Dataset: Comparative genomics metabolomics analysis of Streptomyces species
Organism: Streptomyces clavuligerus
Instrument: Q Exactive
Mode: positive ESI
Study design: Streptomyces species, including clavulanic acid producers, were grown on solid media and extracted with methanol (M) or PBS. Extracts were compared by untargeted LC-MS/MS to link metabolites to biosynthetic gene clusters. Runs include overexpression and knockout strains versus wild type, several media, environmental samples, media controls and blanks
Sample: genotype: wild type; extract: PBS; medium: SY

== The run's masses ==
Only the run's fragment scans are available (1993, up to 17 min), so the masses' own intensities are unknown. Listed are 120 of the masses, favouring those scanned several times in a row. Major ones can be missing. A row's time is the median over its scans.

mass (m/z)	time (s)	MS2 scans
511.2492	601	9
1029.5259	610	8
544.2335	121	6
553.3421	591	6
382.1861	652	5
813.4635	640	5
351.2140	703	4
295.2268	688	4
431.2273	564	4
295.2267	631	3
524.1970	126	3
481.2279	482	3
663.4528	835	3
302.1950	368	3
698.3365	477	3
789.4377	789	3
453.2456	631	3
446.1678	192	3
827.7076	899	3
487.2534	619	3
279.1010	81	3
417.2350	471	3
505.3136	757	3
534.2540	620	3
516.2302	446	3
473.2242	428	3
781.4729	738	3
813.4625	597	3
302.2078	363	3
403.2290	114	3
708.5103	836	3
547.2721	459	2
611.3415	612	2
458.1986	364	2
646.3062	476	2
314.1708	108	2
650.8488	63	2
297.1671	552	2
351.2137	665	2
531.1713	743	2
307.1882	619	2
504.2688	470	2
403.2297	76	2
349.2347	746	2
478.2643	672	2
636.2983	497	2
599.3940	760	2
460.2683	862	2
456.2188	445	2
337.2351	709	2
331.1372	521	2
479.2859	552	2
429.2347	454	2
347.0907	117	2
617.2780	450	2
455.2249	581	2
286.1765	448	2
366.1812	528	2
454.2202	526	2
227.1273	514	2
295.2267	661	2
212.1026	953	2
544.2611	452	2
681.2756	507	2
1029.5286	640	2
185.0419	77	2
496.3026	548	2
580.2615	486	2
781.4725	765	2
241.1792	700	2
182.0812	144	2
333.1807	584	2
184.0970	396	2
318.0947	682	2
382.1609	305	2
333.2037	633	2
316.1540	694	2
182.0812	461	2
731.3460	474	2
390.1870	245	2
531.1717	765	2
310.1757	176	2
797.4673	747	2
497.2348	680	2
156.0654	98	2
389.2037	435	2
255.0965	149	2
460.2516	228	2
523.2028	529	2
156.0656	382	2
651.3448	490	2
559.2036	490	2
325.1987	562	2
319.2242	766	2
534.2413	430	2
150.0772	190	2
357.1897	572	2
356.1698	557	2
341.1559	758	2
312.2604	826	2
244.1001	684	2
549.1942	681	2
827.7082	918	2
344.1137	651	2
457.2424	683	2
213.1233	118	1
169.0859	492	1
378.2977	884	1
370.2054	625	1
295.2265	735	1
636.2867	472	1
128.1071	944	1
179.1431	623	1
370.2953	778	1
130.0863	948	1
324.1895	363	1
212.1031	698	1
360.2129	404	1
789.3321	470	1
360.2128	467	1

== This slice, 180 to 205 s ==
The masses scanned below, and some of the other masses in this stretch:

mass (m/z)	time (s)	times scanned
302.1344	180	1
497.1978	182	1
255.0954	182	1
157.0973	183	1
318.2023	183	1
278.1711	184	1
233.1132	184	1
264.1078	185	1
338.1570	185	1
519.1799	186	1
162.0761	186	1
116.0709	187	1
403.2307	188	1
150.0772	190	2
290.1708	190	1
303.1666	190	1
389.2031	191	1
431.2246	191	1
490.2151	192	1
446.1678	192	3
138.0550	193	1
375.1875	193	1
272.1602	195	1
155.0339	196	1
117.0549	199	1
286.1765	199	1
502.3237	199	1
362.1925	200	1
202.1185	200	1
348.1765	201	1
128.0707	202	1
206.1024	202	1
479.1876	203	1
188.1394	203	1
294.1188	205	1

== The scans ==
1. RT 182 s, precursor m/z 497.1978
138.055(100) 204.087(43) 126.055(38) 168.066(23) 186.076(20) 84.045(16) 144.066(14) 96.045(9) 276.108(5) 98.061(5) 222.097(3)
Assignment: (NAG)(NAM)-None, C19H32N2O13, [M+H]+, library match (level 2). SMILES OCC1OC(OC2C(CO)OC(O)C(NC(C)=O)C2OC(C)C(=O)O)C(NC(C)=O)C(O)C1O. (Organic oxygen compounds > Organooxygen compounds).
Peak formulas, by exact mass: 84.045: C4H6NO+; 98.061: C5H8NO+; 126.055: C6H8NO2+; 138.055: C7H8NO2+; 144.066: C6H10NO3+; 168.066: C8H10NO3+; 186.076: C8H12NO4+; 204.087: C8H14NO5+ HexNAc oxonium; 276.108: C11H18NO7+ from *C1C(CO)OC(O)C(NC(C)=O)C1OC(C)C(=O)O

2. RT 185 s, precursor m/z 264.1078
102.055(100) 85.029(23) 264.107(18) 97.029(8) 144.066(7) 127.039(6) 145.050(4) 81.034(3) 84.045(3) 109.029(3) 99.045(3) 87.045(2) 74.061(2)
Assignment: Likely formula C10H17NO7 ([M+H]+, ion C10H18NO7+).
Structure candidates, most likely first: O-(alpha-mannosyl)-threonine, CC(OC1OC(CO)C(O)C(O)C1O)C(N)C(=O)O as [M+H-H2O]+ 5%; O=C1NCCC1OC1OC(CO)C(O)C(O)C1O as [M+H]+ (in silico) 5%; other 90%
Peak formulas, by exact mass: 85.029: C4H5O2+ loss of C6H13NO5; 97.029: C5H5O2+ loss of C5H13NO5; 102.055: C4H8NO2+ loss of C6H10O5; 127.039: C6H7O3+ loss of C4H11NO4; 144.066: C6H10NO3+ loss of C4H8O4; 145.050: C6H9O4+ loss of C4H9NO3; 264.107: C10H18NO7+ precursor

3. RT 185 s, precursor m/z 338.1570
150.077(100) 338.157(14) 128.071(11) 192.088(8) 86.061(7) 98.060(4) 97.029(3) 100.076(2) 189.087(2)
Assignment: Likely formula C13H19N7O4 ([M+H]+, ion C13H20N7O4+). Likely class: Purine nucleosides.
Peak formulas, by exact mass: 86.061: C4H8NO+; 128.071: C6H10NO2+; 192.088: C8H10N5O+ loss of C5H10N2O3; 338.157: C13H20N7O4+ precursor

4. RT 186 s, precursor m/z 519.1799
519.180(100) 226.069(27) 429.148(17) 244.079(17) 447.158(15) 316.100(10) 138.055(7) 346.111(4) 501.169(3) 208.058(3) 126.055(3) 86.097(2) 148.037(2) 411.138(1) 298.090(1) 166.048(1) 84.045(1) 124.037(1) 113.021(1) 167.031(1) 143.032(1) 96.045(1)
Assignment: Appears at about the same time as scan 1, and the two masses fit one molecule, C19H32N2O13, as [M+H]+ there and [M+Na]+ here. [M+Na]+ of C19H32N2O13, probably (NAG)(NAM)-None, CC(=O)NC1C(OC2C(CO)OC(O)C(NC(C)=O)C2OC(C)C(=O)O)OC(CO)C(O)C1O. Likely class: Organooxygen compounds.
Structure candidates for C19H32N2O13 [M+Na]+, most likely first: (NAG)(NAM)-None, CC(=O)NC1C(OC2C(CO)OC(O)C(NC(C)=O)C2OC(C)C(=O)O)OC(CO)C(O)C1O 75%; CC(=O)NC(C=O)C(OC(C)C(=O)O)C(OC1OC(CO)C(O)C(O)C1NC(C)=O)C(O)CO 10%; beta-MurNAc-(1->4)-GlcpNAc, CC(=O)NC1C(O)OC(CO)C(OC2OC(CO)C(O)C(OC(C)C(=O)O)C2NC(C)=O)C1O 3%; other 12%
Peak formulas, by exact mass: 84.045: C4H6NO+; 86.097: C5H12N+; 113.021: C3H6NaO3+; 124.037: C4H7NNaO2+; 126.055: C6H8NO2+; 138.055: C7H8NO2+; 148.037: C6H7NNaO2+; 166.048: C6H9NNaO3+; 208.058: C8H11NNaO4+; 226.069: C8H13NNaO5+; 244.079: C8H15NNaO6+; 298.090: C11H17NNaO7+; 316.100: C11H19NNaO8+; 346.111: C12H21NNaO9+ loss of C7H11NO4; 411.138: C16H24N2NaO9+ loss of C3H8O4; 429.148: C16H26N2NaO10+ loss of C3H6O3; 447.158: C16H28N2NaO11+ loss of C3H4O2; 501.169: C19H30N2NaO12+ loss of H2O; 519.180: C19H32N2NaO13+ precursor

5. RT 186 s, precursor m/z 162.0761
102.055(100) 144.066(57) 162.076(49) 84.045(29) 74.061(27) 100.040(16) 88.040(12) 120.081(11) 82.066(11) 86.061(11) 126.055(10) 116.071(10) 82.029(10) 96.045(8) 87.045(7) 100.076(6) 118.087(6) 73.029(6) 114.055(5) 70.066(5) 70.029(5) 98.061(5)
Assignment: Likely formula C6H11NO4 ([M+H]+, ion C6H12NO4+).
Structure candidates for C6H11NO4 [M+H]+, most likely first: 3-(2,3-dihydroxypropylamino)prop-2-enoic acid, O=C(O)C=CNCC(O)CO 28%; other 72%
Peak formulas, by exact mass: 70.029: C3H4NO+ loss of C3H8O3; 70.066: C4H8N+ loss of C2H4O4; 73.029: C3H5O2+ loss of C3H7NO2; 74.061: C3H8NO+ loss of C3H4O3; 82.029: C4H4NO+; 82.066: C5H8N+ loss of CH4O4; 84.045: C4H6NO+ loss of C2H6O3; 86.061: C4H8NO+ loss of C2H4O3; 87.045: C4H7O2+ loss of C2H5NO2; 88.040: C3H6NO2+ loss of C3H6O2; 96.045: C5H6NO+; 98.061: C5H8NO+ loss of CH2O2 + H2O; 100.040: C4H6NO2+ loss of C2H6O2; 100.076: C5H10NO+ loss of CH2O3; 102.055: C4H8NO2+ loss of C2H4O2; 114.055: C5H8NO2+ loss of CH4O2; 116.071: C5H10NO2+ loss of CH2O2; 118.087: C5H12NO2+ loss of CO2; 126.055: C6H8NO2+ loss of 2 H2O; 144.066: C6H10NO3+ loss of H2O; 162.076: C6H12NO4+ precursor

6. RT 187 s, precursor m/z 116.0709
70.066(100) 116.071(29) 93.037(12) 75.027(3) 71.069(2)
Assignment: [M+H]+ of C5H9NO2; probably Proline, O=C(O)C1CCCN1 or a near isomer.
Structure candidates for C5H9NO2 [M+H]+, most likely first: Proline, O=C(O)C1CCCN1 36%; other 64%
Peak formulas, by exact mass: 70.066: C4H8N+ loss of CH2O2; 116.071: C5H10NO2+ precursor

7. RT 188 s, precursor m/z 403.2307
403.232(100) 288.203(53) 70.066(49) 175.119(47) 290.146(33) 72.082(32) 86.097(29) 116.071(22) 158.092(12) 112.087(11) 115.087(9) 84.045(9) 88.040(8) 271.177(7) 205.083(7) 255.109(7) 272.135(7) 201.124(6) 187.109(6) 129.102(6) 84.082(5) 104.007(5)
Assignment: [M+H]+ of C16H30N6O6; a weak lead is Asp-Ile-Arg, CCC(C)C(NC(=O)C(N)CC(=O)O)C(=O)NC(CCCN=C(N)N)C(=O)O or something close to it. Likely class: Polypeptides.
Peak formulas, by exact mass: 70.066: C4H8N+; 72.082: C4H10N+; 84.045: C4H6NO+; 84.082: C5H10N+; 86.097: C5H12N+; 88.040: C3H6NO2+; 112.087: C5H10N3+; 115.087: C5H11N2O+; 116.071: C5H10NO2+; 129.102: C6H13N2O+; 158.092: C6H12N3O2+; 175.119: C6H15N4O2+; 201.124: C9H17N2O3+; 255.109: C10H15N4O4+ loss of C6H16N2O2; 271.177: C12H23N4O3+ loss of C4H8N2O3; 272.135: C10H18N5O4+ loss of C6H13NO2; 288.203: C12H26N5O3+ loss of C4H5NO3; 290.146: C10H20N5O5+ loss of C6H11NO; 403.232: C16H31N6O6+ precursor

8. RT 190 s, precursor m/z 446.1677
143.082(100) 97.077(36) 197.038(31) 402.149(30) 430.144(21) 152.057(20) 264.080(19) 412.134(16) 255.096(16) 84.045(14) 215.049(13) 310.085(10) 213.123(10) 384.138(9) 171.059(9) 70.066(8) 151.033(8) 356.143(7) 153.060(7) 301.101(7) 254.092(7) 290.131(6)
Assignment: Low-mass fragments fit 143.082 C6H11N2O2+, 97.077 C5H9N2+. Formula candidates: C21H28N5O2S2+, score 0.12. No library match.

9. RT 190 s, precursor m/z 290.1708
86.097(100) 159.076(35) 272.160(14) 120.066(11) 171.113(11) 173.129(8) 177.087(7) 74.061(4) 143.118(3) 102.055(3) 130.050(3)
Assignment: [M+H]+ of C12H23N3O5; a weak lead is Ile-Ser-Ala, CCC(C)C(N)C(=O)NC(CO)C(=O)NC(C)C(=O)O or something close to it. Likely class: Polypeptides.
Structure candidates for C12H23N3O5 [M+H]+, most likely first: Ile-Ser-Ala, CCC(C)C(N)C(=O)NC(CO)C(=O)NC(C)C(=O)O 27%; Leu-Ser-Ala, CC(C)CC(N)C(=O)NC(CO)C(=O)NC(C)C(=O)O 9%; other 64%
Peak formulas, by exact mass: 74.061: C3H8NO+; 86.097: C5H12N+; 120.066: C4H10NO3+ loss of C8H14N2O2; 159.076: C6H11N2O3+ loss of C6H13NO2; 171.113: C8H15N2O2+ loss of C4H9NO3; 173.129: C8H17N2O2+ loss of C4H7NO3; 177.087: C6H13N2O4+ loss of C6H11NO; 272.160: C12H22N3O4+ loss of H2O

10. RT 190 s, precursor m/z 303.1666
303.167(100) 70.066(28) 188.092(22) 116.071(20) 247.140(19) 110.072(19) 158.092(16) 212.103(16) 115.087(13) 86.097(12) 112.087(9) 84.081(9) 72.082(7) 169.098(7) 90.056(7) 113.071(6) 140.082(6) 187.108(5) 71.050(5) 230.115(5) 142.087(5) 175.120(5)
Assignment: Ion formula probably C12H23N4O5+.
Structure candidates for C12H22N4O5 [M+H]+, most likely first: CCC(=O)OC(C)C(=O)NC(CCCNC(=N)N)C(=O)O (in silico) 13%; other 87%
Peak formulas, by exact mass: 70.066: C4H8N+; 71.050: C4H7O+; 72.082: C4H10N+; 84.081: C5H10N+; 86.097: C5H12N+; 90.056: C3H8NO2+; 110.072: C5H8N3+ loss of C7H15NO5; 112.087: C5H10N3+ loss of C7H13NO5; 113.071: C5H9N2O+ loss of C7H14N2O4; 115.087: C5H11N2O+ loss of C7H12N2O4; 116.071: C5H10NO2+ loss of C7H13N3O3; 140.082: C6H10N3O+ loss of C6H13NO4; 142.087: C7H12NO2+ loss of C5H11N3O3; 158.092: C6H12N3O2+ loss of C6H11NO3; 169.098: C8H13N2O2+ loss of C4H10N2O3; 175.120: C6H15N4O2+ loss of C6H8O3; 187.108: C8H15N2O3+ loss of C4H8N2O2; 188.092: C8H14NO4+ loss of C4H9N3O; 212.103: C9H14N3O3+ loss of C3H9NO2; 247.140: C9H19N4O4+ loss of C3H4O; 303.167: C12H23N4O5+ precursor

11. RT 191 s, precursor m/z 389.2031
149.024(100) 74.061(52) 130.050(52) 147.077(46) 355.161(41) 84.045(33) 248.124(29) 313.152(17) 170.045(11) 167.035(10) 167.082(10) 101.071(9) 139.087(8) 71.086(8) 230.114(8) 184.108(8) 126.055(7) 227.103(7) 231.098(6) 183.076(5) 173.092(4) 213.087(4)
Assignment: Likely formula C16H28N4O7 ([M+H]+, ion C16H29N4O7+).
Peak formulas, by exact mass: 71.086: C5H11+; 74.061: C3H8NO+; 84.045: C4H6NO+; 101.071: C4H9N2O+; 126.055: C6H8NO2+; 130.050: C5H8NO3+; 139.087: C7H11N2O+; 147.077: C5H11N2O3+; 149.024: C8H5O3+; 167.035: C8H7O4+; 167.082: C8H11N2O2+; 170.045: C7H8NO4+; 173.092: C7H13N2O3+; 183.076: C8H11N2O3+; 184.108: C8H14N3O2+; 213.087: C9H13N2O4+ loss of C7H16N2O3; 227.103: C10H15N2O4+ loss of C6H14N2O3; 230.114: C9H16N3O4+ loss of C7H13NO3; 231.098: C9H15N2O5+ loss of C7H14N2O2; 248.124: C9H18N3O5+ loss of C7H11NO2; 313.152: C13H21N4O5+ loss of C3H8O2; 355.161: C15H23N4O6+

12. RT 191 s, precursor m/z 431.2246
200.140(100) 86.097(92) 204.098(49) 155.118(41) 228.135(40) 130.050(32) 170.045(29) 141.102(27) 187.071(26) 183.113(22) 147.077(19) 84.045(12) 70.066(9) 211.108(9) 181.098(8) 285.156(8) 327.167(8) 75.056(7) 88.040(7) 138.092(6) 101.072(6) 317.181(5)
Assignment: Likely formula C17H30N6O7 ([M+H]+, ion C17H31N6O7+). Likely class: Polypeptides.
Structure candidates for C17H30N6O7 [M+H]+, most likely first: CC(C)CC(NC(=O)C(N)CC(N)=O)C(=O)NC(CCC(N)=O)C(=O)NCC(=O)O 9%; CCC(C)C(NC(=O)C(N)CC(N)=O)C(=O)NC(CCC(N)=O)C(=O)NCC(=O)O (in silico) 5%; other 86%
Peak formulas, by exact mass: 70.066: C4H8N+; 75.056: C2H7N2O+; 84.045: C4H6NO+; 86.097: C5H12N+; 88.040: C3H6NO2+; 101.072: C4H9N2O+; 130.050: C5H8NO3+; 138.092: C8H12NO+; 141.102: C7H13N2O+; 147.077: C5H11N2O3+; 155.118: C8H15N2O+; 170.045: C7H8NO4+; 181.098: C9H13N2O2+; 183.113: C9H15N2O2+; 187.071: C7H11N2O4+; 200.140: C9H18N3O2+; 204.098: C7H14N3O4+; 211.108: C10H15N2O3+; 228.135: C10H18N3O3+; 285.156: C12H21N4O4+ loss of C5H10N2O3; 327.167: C14H23N4O5+ loss of C3H8N2O2

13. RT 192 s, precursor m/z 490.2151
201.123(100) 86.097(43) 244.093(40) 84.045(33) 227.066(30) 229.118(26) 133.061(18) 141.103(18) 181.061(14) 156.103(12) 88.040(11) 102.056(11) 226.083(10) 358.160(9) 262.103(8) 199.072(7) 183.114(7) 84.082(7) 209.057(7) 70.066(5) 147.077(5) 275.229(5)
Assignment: Low-mass fragments fit 147.077 C5H11N2O3+, 141.103 C7H13N2O+, 86.097 C5H12N+, 84.045 C4H6NO+. Often a marker: 86.097 (leucine or isoleucine immonium), 84.045 (glutamate or glutamine fragment); isomers are possible. Formula: undetermined. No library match.

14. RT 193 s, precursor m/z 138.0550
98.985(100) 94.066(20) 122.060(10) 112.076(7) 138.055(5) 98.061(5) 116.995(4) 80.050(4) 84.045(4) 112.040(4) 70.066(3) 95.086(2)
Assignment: Composition C7H8NO2+; not identified further. Much of the strong signal is not assigned to this ion.

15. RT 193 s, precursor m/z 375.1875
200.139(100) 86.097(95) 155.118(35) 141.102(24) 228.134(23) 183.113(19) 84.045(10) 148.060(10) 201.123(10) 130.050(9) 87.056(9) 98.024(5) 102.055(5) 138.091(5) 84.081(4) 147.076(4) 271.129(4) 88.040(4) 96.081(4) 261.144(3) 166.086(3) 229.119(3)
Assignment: Likely formula C15H26N4O7 ([M+H]+, ion C15H27N4O7+).
Peak formulas, by exact mass: 84.045: C4H6NO+; 84.081: C5H10N+; 86.097: C5H12N+; 87.056: C3H7N2O+; 98.024: C4H4NO2+; 102.055: C4H8NO2+; 130.050: C5H8NO3+; 138.091: C8H12NO+; 141.102: C7H13N2O+; 147.076: C5H11N2O3+; 148.060: C5H10NO4+; 155.118: C8H15N2O+; 183.113: C9H15N2O2+ loss of C6H12N2O5; 200.139: C9H18N3O2+ loss of C6H9NO5; 201.123: C9H17N2O3+ loss of C6H10N2O4; 228.134: C10H18N3O3+ loss of C5H9NO4; 271.129: C12H19N2O5+ loss of C3H8N2O2

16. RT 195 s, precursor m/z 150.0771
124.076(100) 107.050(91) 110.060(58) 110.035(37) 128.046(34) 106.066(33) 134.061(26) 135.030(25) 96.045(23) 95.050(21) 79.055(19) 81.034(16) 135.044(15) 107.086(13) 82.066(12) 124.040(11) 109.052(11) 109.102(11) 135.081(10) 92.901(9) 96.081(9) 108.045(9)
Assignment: Ion formula probably C6H8N5+. A better scan would help confirm this. Much of the strong signal is not assigned to this ion.

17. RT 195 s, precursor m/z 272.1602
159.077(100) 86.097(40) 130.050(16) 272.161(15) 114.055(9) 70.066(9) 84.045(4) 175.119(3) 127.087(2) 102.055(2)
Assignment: Likely formula C12H21N3O4 ([M+H]+, ion C12H22N3O4+). A better scan would help confirm this.
Structure candidates for C12H21N3O4 [M+H]+, most likely first: Gly-Pro-Val, CC(C)C(NC(=O)C1CCCN1C(=O)CN)C(=O)O 41%; other 59%
Peak formulas, by exact mass: 70.066: C4H8N+; 86.097: C5H12N+ loss of C7H10N2O4; 114.055: C5H8NO2+ loss of C7H14N2O2; 130.050: C5H8NO3+ loss of C7H14N2O; 159.077: C6H11N2O3+ loss of C6H11NO; 272.161: C12H22N3O4+ precursor

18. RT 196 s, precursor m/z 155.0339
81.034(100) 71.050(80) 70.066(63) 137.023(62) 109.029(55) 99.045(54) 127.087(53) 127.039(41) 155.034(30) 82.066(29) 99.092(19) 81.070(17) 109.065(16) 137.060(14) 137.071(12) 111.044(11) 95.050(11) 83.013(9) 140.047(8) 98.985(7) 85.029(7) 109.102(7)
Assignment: Losses from the precursor: H2O to 137.023, CO to 127.039, CH2O2 to 109.029, C2H2O3 to 81.034. Low-mass fragments fit 127.039 C6H7O3+, 111.044 C6H7O2+, 109.029 C6H5O2+, 99.045 C5H7O2+, 95.050 C6H7O+, 85.029 C4H5O2+, 83.013 C4H3O2+, 81.034 C5H5O+. Formula: undetermined. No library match.

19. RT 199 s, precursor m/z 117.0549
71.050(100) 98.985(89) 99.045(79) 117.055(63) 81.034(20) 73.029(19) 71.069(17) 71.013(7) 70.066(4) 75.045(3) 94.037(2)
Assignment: Likely formula C5H8O3 ([M+H]+, ion C5H9O3+).
Peak formulas, by exact mass: 71.013: C3H3O2+ loss of C2H6O; 71.050: C4H7O+ loss of CH2O2; 73.029: C3H5O2+ loss of C2H4O; 81.034: C5H5O+ loss of 2 H2O; 99.045: C5H7O2+ loss of H2O; 117.055: C5H9O3+ precursor

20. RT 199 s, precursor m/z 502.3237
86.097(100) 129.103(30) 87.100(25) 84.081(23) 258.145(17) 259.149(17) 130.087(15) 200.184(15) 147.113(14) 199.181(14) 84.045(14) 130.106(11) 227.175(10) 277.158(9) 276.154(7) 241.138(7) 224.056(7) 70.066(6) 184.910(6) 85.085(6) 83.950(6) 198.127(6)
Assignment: Likely formula C23H43N5O7 ([M+H]+, ion C23H44N5O7+). Likely class: Polypeptides.
Structure candidates for C23H43N5O7 [M+H]+, most likely first: CC(C)CC(N)C(=O)NC(CC(C)C)C(=O)NC(CCC(=O)O)C(=O)NC(CCCCN)C(=O)O (in silico) 5%; CCC(C)C(NC(=O)C(N)CC(C)C)C(=O)NC(CCC(=O)O)C(=O)NC(CCCCN)C(=O)O (in silico) 5%; other 90%
Peak formulas, by exact mass: 70.066: C4H8N+; 84.045: C4H6NO+; 84.081: C5H10N+; 86.097: C5H12N+; 129.103: C6H13N2O+; 130.087: C6H12NO2+; 147.113: C6H15N2O2+; 199.181: C11H23N2O+; 224.056: C10H10NO5+; 258.145: C11H20N3O4+; 259.149: C20H19+

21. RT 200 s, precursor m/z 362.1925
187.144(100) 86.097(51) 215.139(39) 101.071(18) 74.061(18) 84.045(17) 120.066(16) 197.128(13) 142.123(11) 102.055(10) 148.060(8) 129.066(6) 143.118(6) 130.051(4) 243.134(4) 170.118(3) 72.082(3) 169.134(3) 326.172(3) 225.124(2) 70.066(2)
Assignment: Likely formula C15H27N3O7 ([M+H]+, ion C15H28N3O7+). Likely class: Polypeptides.
Structure candidates for C15H27N3O7 [M+H]+, most likely first: Leu-Thr-Glu, CC(C)CC(N)C(=O)NC(C(=O)NC(CCC(=O)O)C(=O)O)C(C)O 12%; Ile-Thr-Glu, CCC(C)C(N)C(=O)NC(C(=O)NC(CCC(=O)O)C(=O)O)C(C)O 9%; other 79%
Peak formulas, by exact mass: 74.061: C3H8NO+; 84.045: C4H6NO+; 86.097: C5H12N+; 101.071: C4H9N2O+; 102.055: C4H8NO2+; 120.066: C4H10NO3+; 129.066: C5H9N2O2+; 142.123: C8H16NO+; 143.118: C7H15N2O+; 148.060: C5H10NO4+; 187.144: C9H19N2O2+ loss of C6H9NO5; 197.128: C10H17N2O2+ loss of C5H11NO5; 215.139: C10H19N2O3+ loss of C5H9NO4

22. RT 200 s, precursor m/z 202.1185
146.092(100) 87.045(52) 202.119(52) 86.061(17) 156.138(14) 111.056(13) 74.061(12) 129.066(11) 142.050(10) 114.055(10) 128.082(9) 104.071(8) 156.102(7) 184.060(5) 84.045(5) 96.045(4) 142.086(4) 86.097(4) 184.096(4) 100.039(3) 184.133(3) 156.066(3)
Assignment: Likely formula C8H15N3O3 ([M+H]+, ion C8H16N3O3+).
Peak formulas, by exact mass: 74.061: C3H8NO+ loss of C5H8N2O2; 84.045: C4H6NO+ loss of C4H10N2O2; 86.061: C4H8NO+ loss of C4H8N2O2; 87.045: C4H7O2+ loss of C4H9N3O; 104.071: C4H10NO2+ loss of C4H6N2O; 111.056: C5H7N2O+ loss of C3H9NO2; 114.055: C5H8NO2+ loss of C3H8N2O; 128.082: C5H10N3O+ loss of C3H6O2; 129.066: C5H9N2O2+ loss of C3H7NO; 142.050: C6H8NO3+ loss of C2H8N2; 146.092: C5H12N3O2+ loss of C3H4O; 202.119: C8H16N3O3+ precursor

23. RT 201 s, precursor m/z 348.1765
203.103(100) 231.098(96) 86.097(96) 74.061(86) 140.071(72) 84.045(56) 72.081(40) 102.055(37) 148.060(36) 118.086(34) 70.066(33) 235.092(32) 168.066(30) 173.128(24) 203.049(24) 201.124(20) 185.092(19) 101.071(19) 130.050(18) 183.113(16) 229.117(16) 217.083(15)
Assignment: Likely formula C14H25N3O7 ([M+H]+, ion C14H26N3O7+).
Peak formulas, by exact mass: 70.066: C4H8N+; 72.081: C4H10N+; 74.061: C3H8NO+; 84.045: C4H6NO+; 86.097: C5H12N+; 101.071: C4H9N2O+; 102.055: C4H8NO2+; 118.086: C5H12NO2+; 130.050: C5H8NO3+; 140.071: C7H10NO2+; 148.060: C5H10NO4+; 168.066: C8H10NO3+ loss of C6H16N2O4; 173.128: C8H17N2O2+ loss of C6H9NO5; 183.113: C9H15N2O2+ loss of C5H11NO5; 185.092: C8H13N2O3+ loss of C6H13NO4; 201.124: C9H17N2O3+ loss of C5H9NO4; 203.103: C8H15N2O4+ loss of C6H11NO3; 217.083: C8H13N2O5+ loss of C6H13NO2; 231.098: C9H15N2O5+ loss of C5H11NO2; 235.092: C8H15N2O6+ loss of C6H11NO

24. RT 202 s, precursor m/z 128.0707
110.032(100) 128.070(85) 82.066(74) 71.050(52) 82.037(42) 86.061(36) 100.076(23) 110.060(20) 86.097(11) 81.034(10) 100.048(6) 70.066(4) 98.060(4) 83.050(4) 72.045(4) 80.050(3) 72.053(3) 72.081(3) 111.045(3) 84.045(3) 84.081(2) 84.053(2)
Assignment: Composition C6H10NO2+; not identified further.
Peak formulas, by exact mass: 70.066: C4H8N+ loss of C2H2O2; 71.050: C4H7O+ loss of C2H3NO; 81.034: C5H5O+ loss of CH5NO; 82.066: C5H8N+ loss of CH2O2; 86.061: C4H8NO+ loss of C2H2O; 98.060: C5H8NO+ loss of CH2O; 100.076: C5H10NO+ loss of CO; 110.060: C6H8NO+ loss of H2O; 128.070: C6H10NO2+ precursor

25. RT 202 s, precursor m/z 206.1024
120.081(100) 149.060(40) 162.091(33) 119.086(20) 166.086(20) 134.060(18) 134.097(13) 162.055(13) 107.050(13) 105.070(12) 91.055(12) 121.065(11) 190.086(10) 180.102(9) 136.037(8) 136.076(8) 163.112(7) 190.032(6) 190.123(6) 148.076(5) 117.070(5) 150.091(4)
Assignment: Composition C8H16NO5+; not identified further. A better scan would help confirm this.

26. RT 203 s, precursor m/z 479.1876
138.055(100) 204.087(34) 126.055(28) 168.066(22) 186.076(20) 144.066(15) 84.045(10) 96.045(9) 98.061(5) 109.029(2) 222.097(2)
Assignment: [M+H-H2O]+ of C19H32N2O13; probably (NAG)(NAM)-None, CC(=O)NC1C(OC2C(CO)OC(O)C(NC(C)=O)C2OC(C)C(=O)O)OC(CO)C(O)C1O or a near isomer. Likely class: Organooxygen compounds.
Structure candidates, most likely first: (NAG)(NAM)-None, CC(=O)NC1C(OC2C(CO)OC(O)C(NC(C)=O)C2OC(C)C(=O)O)OC(CO)C(O)C1O as [M+H-H2O]+ 26%; (NAG)(anNAM)-None, CC(=O)NC1C(OC2C3COC(O3)C(NC(C)=O)C2OC(C)C(=O)O)OC(CO)C(O)C1O as [M+H]+ 7%; beta-MurNAc-(1->4)-GlcpNAc, CC(=O)NC1C(O)OC(CO)C(OC2OC(CO)C(O)C(OC(C)C(=O)O)C2NC(C)=O)C1O as [M+H-H2O]+ 7%; CC(=O)NC1C(OC(=O)C(C)OC2C(O)C(CO)OC(O)C2NC(C)=O)OC(CO)C(O)C1O as [M+H-H2O]+ 3%; other 57%
Peak formulas, by exact mass: 84.045: C4H6NO+; 96.045: C5H6NO+; 98.061: C5H8NO+; 126.055: C6H8NO2+; 138.055: C7H8NO2+; 144.066: C6H10NO3+; 168.066: C8H10NO3+; 186.076: C8H12NO4+; 204.087: C8H14NO5+

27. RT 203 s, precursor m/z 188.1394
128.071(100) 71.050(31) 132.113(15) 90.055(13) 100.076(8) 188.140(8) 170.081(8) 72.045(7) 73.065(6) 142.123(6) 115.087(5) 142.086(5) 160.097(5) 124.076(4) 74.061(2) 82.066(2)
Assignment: Composition C8H18N3O2+; not identified further.
Peak formulas, by exact mass: 71.050: C4H7O+ loss of C4H11N3O; 72.045: C3H6NO+ loss of C5H12N2O; 73.065: C4H9O+ loss of C4H9N3O; 90.055: C3H8NO2+ loss of C5H10N2; 100.076: C5H10NO+ loss of C3H8N2O; 115.087: C5H11N2O+ loss of C3H7NO; 128.071: C6H10NO2+ loss of C2H8N2; 132.113: C5H14N3O+ loss of C3H4O; 142.086: C7H12NO2+ loss of CH6N2; 188.140: C8H18N3O2+ precursor

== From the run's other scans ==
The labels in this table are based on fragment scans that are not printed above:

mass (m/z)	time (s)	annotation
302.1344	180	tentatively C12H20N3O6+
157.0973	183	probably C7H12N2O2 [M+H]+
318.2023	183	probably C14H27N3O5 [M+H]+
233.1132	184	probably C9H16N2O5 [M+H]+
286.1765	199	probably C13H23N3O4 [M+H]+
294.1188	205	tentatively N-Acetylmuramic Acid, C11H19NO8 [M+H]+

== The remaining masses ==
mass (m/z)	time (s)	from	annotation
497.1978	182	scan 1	putatively (NAG)(NAM)-None, C19H32N2O13 [M+H]+
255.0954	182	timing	probably [M+Na]+ of the molecule that gives 233.1132 (C9H16N2O5)
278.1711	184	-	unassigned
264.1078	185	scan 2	probably C10H17NO7 [M+H]+
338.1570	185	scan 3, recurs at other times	probably C13H19N7O4 [M+H]+ (perhaps background, or a peak's tail)
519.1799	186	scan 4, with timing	probably [M+Na]+ of the molecule that gives 497.1978 (putatively (NAG)(NAM)-None)
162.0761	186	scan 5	probably C6H11NO4 [M+H]+
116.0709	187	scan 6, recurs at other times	likely Proline or an isomer, C5H9NO2 [M+H]+ (perhaps background, or a peak's tail)
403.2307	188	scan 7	tentatively Asp-Ile-Arg or an isomer, C16H30N6O6 [M+H]+
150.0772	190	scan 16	tentatively C6H8N5+ (the spectrum may be mixed)
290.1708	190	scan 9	tentatively Ile-Ser-Ala or an isomer, C12H23N3O5 [M+H]+
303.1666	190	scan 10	tentatively C12H23N4O5+
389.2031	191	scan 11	probably C16H28N4O7 [M+H]+
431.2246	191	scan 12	probably C17H30N6O7 [M+H]+
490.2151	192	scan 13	unassigned
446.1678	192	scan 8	unassigned
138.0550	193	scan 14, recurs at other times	probably C7H8NO2+ (the spectrum may be mixed) (perhaps background, or a peak's tail)
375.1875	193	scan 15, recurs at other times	probably C15H26N4O7 [M+H]+ (perhaps background, or a peak's tail)
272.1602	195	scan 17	probably C12H21N3O4 [M+H]+
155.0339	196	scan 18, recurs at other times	unassigned (perhaps background, or a peak's tail)
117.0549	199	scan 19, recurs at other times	probably C5H8O3 [M+H]+ (perhaps background, or a peak's tail)
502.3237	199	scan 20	probably C23H43N5O7 [M+H]+
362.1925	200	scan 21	probably C15H27N3O7 [M+H]+
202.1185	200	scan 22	probably C8H15N3O3 [M+H]+
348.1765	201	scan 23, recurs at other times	probably C14H25N3O7 [M+H]+ (perhaps background, or a peak's tail)
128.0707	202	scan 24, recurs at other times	C6H10NO2+ (perhaps background, or a peak's tail)
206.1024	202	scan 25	probably C8H16NO5+
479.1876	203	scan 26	likely (NAG)(NAM)-None or an isomer, C19H32N2O13 [M+H-H2O]+
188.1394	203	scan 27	C8H18N3O2+

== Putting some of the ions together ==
- At 182 s, 2 masses probably come from one molecule, putatively (NAG)(NAM)-None (C19H32N2O13): 497.1978 [M+H]+ and 519.1799 [M+Na]+.
- At 184 s, 2 masses probably come from one molecule, C9H16N2O5: 233.1132 [M+H]+ and 255.0954 [M+Na]+.